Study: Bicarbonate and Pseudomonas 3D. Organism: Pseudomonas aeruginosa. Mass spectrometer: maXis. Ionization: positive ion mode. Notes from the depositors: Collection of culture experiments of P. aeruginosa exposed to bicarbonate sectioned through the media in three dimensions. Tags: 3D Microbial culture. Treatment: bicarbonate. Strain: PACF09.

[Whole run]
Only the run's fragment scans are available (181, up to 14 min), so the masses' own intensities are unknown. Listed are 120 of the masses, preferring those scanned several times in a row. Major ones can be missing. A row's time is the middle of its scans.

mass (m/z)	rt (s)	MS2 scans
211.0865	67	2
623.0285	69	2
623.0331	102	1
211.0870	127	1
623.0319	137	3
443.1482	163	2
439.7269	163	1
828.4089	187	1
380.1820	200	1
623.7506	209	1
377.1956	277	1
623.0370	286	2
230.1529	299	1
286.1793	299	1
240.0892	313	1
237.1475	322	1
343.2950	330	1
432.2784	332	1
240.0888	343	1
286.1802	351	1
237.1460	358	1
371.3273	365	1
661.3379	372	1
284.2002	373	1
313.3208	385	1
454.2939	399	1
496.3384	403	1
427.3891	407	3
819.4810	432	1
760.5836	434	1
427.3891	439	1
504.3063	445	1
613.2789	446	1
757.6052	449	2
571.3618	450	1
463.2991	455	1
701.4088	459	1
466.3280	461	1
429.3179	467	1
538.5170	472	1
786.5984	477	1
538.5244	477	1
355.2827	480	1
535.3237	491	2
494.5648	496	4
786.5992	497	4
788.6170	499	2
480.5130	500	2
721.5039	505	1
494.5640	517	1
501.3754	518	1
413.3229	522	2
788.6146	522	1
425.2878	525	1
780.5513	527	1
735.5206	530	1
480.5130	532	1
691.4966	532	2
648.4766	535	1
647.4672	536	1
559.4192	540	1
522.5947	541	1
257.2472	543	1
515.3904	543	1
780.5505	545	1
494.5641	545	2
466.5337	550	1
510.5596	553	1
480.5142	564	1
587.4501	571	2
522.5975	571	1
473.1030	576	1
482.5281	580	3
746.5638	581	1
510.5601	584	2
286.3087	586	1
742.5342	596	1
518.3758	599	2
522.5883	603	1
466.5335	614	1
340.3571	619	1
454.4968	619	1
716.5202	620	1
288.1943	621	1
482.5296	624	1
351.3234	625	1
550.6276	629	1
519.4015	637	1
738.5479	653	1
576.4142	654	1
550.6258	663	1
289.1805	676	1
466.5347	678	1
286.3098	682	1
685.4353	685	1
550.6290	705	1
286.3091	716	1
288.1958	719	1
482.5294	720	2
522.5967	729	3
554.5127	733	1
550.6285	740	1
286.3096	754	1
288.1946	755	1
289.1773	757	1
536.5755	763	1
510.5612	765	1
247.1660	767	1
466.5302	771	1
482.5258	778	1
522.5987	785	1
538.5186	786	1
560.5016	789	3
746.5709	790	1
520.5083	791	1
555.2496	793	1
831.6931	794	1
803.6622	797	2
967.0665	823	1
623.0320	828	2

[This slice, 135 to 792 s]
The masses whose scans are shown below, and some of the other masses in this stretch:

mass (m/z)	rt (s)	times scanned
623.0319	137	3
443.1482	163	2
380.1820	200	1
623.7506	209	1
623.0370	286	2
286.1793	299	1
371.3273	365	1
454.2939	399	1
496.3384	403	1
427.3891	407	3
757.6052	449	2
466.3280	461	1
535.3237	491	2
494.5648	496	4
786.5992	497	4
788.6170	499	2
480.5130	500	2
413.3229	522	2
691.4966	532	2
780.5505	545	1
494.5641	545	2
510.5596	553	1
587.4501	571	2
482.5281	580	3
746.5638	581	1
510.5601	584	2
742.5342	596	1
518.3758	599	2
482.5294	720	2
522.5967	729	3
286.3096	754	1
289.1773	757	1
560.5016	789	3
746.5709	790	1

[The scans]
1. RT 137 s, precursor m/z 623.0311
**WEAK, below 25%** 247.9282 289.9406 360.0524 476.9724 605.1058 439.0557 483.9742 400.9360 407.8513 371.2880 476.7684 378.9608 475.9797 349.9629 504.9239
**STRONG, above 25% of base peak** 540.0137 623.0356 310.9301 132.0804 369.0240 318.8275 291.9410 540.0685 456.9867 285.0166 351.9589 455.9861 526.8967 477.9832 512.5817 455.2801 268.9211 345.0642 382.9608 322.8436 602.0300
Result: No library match. No confident formula. Losses from the precursor: C6H10O4 to 476.9724. Small ions: 132.0804 C9H10N+.

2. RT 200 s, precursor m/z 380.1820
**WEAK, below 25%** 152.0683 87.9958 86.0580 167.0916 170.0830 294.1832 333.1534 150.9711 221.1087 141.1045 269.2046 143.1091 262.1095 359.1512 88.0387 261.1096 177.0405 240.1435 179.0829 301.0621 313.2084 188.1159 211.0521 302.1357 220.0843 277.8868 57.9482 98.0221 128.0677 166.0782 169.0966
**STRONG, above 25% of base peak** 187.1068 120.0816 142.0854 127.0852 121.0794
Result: Ion C18H26N3O6+, likely [M+H]+ of C18H25N3O6; structure open.
Structure candidates for C18H25N3O6 [M+H]+, most likely first: Asp-Val-Phe, CC(C)C(NC(=O)C(N)CC(=O)O)C(=O)NC(Cc1ccccc1)C(=O)O 0.38 | Val-Asp-Phe, CC(C)C(N)C(=O)NC(CC(=O)O)C(=O)NC(Cc1ccccc1)C(=O)O 0.04 | not listed 0.58
Assigned peaks: 302.1357 C12H20N3O6+ (C6H6 lost) | 294.1832 C17H26O4+• | 262.1095 C17H14N2O+• | 220.0843 C11H12N2O3+• | 187.1068 C8H15N2O3+ (C10H11NO3 lost) | 177.0405 C9H7NO3+• | 170.0830 C11H10N2+• | 169.0966 C8H13N2O2+ | 167.0916 C6H15O5+ | 166.0782 C13H10+• | 142.0854 C7H12NO2+ | 127.0852 C6H11N2O+ | 120.0816 C8H10N+ | 88.0387 C3H6NO2+

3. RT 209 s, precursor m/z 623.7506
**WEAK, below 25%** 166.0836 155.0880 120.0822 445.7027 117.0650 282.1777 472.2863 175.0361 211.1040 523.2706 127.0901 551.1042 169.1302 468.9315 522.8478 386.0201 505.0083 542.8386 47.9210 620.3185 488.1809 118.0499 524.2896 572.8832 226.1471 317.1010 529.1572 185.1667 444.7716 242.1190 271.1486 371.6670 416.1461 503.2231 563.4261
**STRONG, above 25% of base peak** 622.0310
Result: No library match. No confident formula. Small ions: 118.0499 C4H8NO3+, 117.0650 C4H9N2O2+.

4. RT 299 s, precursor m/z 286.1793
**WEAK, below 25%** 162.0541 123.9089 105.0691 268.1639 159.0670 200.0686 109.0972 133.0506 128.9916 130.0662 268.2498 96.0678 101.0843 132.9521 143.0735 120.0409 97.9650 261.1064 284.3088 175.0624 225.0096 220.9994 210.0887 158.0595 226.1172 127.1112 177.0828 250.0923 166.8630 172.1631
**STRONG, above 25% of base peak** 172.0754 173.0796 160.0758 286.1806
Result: Ion C18H24NO2+, likely [M+H]+ of C18H23NO2; structure open.
Structure candidates for C18H23NO2 [M+H]+, most likely first: CC(=O)CCCCCCCc1cc(=O)c2ccccc2[nH]1 0.08 | CCCCCCC(=O)CCc1cc(=O)c2ccccc2[nH]1 (in silico) 0.05 | not listed 0.87
Assigned peaks: 286.1806 C18H24NO2+ (precursor) | 172.0754 C11H10NO+ (C7H14O lost) | 162.0541 C9H8NO2+ (C9H16 lost) | 160.0758 C10H10NO+ (C8H14O lost) | 159.0670 C10H9NO+• | 158.0595 C10H8NO+ (C8H16O lost) | 143.0735 C10H9N+• | 127.1112 C8H15O+ (C10H9NO lost) | 105.0691 C8H9+ (C10H15NO2 lost)

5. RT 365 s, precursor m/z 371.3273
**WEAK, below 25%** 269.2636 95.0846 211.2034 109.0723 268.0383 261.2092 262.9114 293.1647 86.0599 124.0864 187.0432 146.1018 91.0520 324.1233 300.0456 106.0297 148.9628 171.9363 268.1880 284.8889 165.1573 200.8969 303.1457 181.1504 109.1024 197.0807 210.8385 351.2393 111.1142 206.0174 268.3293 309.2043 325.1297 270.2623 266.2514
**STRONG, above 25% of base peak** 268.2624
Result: The ion is C21H43N2O3+.
Assigned peaks: 268.2624 C17H34NO+ (C4H9NO2 lost) | 106.0297 C6H4NO+ | 95.0846 C7H11+ | 86.0599 C4H8NO+

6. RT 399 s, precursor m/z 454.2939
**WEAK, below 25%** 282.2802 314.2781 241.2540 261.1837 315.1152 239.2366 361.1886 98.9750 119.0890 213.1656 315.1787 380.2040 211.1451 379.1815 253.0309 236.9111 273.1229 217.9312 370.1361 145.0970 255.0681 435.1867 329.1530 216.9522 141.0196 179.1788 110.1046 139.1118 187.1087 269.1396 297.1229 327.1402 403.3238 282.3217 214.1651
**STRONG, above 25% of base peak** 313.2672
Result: Tentatively the lipid LPE 16:0 (C21H44NO7P, [M+H]+).
Assigned peaks: 282.2802 C18H36NO+ (C3H9O6P lost) | 241.2540 C16H33O+ | 239.2366 C16H31O+ | 211.1451 C9H24O3P+ | 179.1788 C13H23+ | 139.1118 C9H15O+

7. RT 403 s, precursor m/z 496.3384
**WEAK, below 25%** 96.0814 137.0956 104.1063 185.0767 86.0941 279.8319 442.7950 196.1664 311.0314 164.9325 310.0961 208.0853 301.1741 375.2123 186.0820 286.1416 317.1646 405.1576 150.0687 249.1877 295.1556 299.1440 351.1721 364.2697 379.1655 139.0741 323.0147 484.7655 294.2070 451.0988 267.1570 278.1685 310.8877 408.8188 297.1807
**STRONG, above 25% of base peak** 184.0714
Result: LPC 16:0, C24H50NO7P, [M+H]+; lysophosphatidylcholine by its class-specific fragments.
Assigned peaks: 297.1807 C13H30O5P+ (C11H21NO2 lost) | 286.1416 C10H25NO6P+ | 267.1570 C15H23O4+ | 139.0741 C8H11O2+ | 137.0956 C9H13O+ | 104.1063 C5H14NO+ | 96.0814 C6H10N+

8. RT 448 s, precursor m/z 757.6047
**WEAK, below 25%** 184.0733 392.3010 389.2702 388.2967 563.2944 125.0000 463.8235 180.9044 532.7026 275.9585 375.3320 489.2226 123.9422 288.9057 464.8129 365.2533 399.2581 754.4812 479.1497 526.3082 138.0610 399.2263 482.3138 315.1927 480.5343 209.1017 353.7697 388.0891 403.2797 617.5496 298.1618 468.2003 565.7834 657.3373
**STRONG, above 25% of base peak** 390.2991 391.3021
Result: Ion formula probably C44H82N2NaO6+. This ion alone may not settle the call.

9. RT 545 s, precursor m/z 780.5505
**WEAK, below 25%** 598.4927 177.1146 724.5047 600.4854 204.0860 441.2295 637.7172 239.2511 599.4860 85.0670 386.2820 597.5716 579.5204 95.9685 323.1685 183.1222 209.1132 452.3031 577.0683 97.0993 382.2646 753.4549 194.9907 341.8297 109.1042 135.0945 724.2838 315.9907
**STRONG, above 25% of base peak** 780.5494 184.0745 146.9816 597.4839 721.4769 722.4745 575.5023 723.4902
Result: The ion is C42H80NNaO8P+. Class: Glycerophospholipids.
Assigned peaks: 780.5494 C42H80NNaO8P+ (precursor) | 723.4902 C39H73NaO8P+ (C3H7N lost) | 722.4745 C38H70NNaO8P+ (C4H10 lost) | 721.4769 C39H71NaO8P+ (C3H9N lost) | 209.1132 C10H18NaO3+ | 204.0860 C8H14NO5+ | 146.9816 C2H5NaO4P+

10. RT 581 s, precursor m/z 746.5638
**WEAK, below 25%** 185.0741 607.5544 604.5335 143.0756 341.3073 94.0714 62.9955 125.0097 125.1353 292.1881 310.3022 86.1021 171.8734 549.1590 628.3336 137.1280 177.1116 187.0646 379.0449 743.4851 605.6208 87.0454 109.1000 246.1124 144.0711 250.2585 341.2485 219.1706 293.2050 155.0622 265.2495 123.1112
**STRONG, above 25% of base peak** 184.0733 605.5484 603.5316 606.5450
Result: Ion formula probably C41H81NO8P+.
Assigned peaks: 606.5450 C38H72NO4+ (C3H9O4P lost) | 605.5484 C39H73O4+ (C2H8NO4P lost) | 603.5316 C39H71O4+ | 341.2485 C23H33O2+ | 246.1124 C14H16NO3+ | 184.0733 C5H15NO4P+ | 109.1000 C8H13+

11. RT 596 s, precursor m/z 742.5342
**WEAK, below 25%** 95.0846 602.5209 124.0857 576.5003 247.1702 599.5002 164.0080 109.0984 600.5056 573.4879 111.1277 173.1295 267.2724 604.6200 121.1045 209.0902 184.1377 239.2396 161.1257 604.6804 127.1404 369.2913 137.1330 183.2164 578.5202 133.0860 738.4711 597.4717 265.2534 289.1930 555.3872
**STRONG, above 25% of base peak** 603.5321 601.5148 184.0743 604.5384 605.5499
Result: Ion formula probably C41H77NO8P+. Class: Glycerophospholipids.
Assigned peaks: 605.5499 C39H73O4+ (C2H4NO4P lost) | 603.5321 C39H71O4+ (C2H6NO4P lost) | 601.5148 C39H69O4+ (C2H8NO4P lost) | 599.5002 C39H67O4+ | 576.5003 C36H66NO4+ (C5H11O4P lost) | 573.4879 C37H65O4+ (C4H12NO4P lost) | 265.2534 C18H33O+ | 247.1702 C16H23O2+ | 137.1330 C10H17+ | 95.0846 C7H11+

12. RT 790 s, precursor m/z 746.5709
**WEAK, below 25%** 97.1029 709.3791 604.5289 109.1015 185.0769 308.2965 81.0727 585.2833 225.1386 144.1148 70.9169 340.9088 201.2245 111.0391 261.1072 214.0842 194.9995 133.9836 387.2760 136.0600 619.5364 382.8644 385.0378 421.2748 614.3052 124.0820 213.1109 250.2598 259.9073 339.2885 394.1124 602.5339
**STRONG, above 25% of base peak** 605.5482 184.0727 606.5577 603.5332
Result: The ion is C41H81NO8P+. Class: Glycerophospholipids.
Assigned peaks: 606.5577 C35H77NO4P+ (C6H4O4 lost) | 605.5482 C39H73O4+ (C2H8NO4P lost) | 604.5289 C38H70NO4+ | 603.5332 C39H71O4+ | 339.2885 C21H39O3+ | 308.2965 C20H38NO+ | 214.0842 C6H17NO5P+ | 213.1109 C11H17O4+ | 184.0727 C5H15NO4P+ | 136.0600 C4H10NO4+ | 109.1015 C8H13+

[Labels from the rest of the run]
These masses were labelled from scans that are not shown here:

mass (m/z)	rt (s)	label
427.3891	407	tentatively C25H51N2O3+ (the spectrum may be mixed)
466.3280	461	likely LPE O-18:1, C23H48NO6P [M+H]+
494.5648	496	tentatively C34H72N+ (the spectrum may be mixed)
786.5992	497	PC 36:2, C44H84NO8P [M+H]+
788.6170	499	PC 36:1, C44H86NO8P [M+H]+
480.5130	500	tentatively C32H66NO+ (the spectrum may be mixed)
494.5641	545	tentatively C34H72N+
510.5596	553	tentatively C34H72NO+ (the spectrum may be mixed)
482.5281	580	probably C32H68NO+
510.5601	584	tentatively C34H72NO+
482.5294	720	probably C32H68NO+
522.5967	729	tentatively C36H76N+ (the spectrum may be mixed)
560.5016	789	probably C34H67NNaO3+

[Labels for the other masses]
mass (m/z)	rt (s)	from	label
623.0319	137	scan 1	no label
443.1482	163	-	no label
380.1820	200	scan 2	probably C18H25N3O6 [M+H]+
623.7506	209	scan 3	no label
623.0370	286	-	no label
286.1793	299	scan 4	probably C18H23NO2 [M+H]+
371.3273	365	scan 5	C21H43N2O3+
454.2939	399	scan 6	tentatively LPE 16:0, C21H44NO7P [M+H]+
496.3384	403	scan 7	LPC 16:0, C24H50NO7P [M+H]+
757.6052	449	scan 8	tentatively C44H82N2NaO6+
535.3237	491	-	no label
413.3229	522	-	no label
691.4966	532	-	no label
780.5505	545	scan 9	C42H80NNaO8P+
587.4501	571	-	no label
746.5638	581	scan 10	tentatively C41H81NO8P+
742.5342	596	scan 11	tentatively C41H77NO8P+
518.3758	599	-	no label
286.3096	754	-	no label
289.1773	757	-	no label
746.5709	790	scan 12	C41H81NO8P+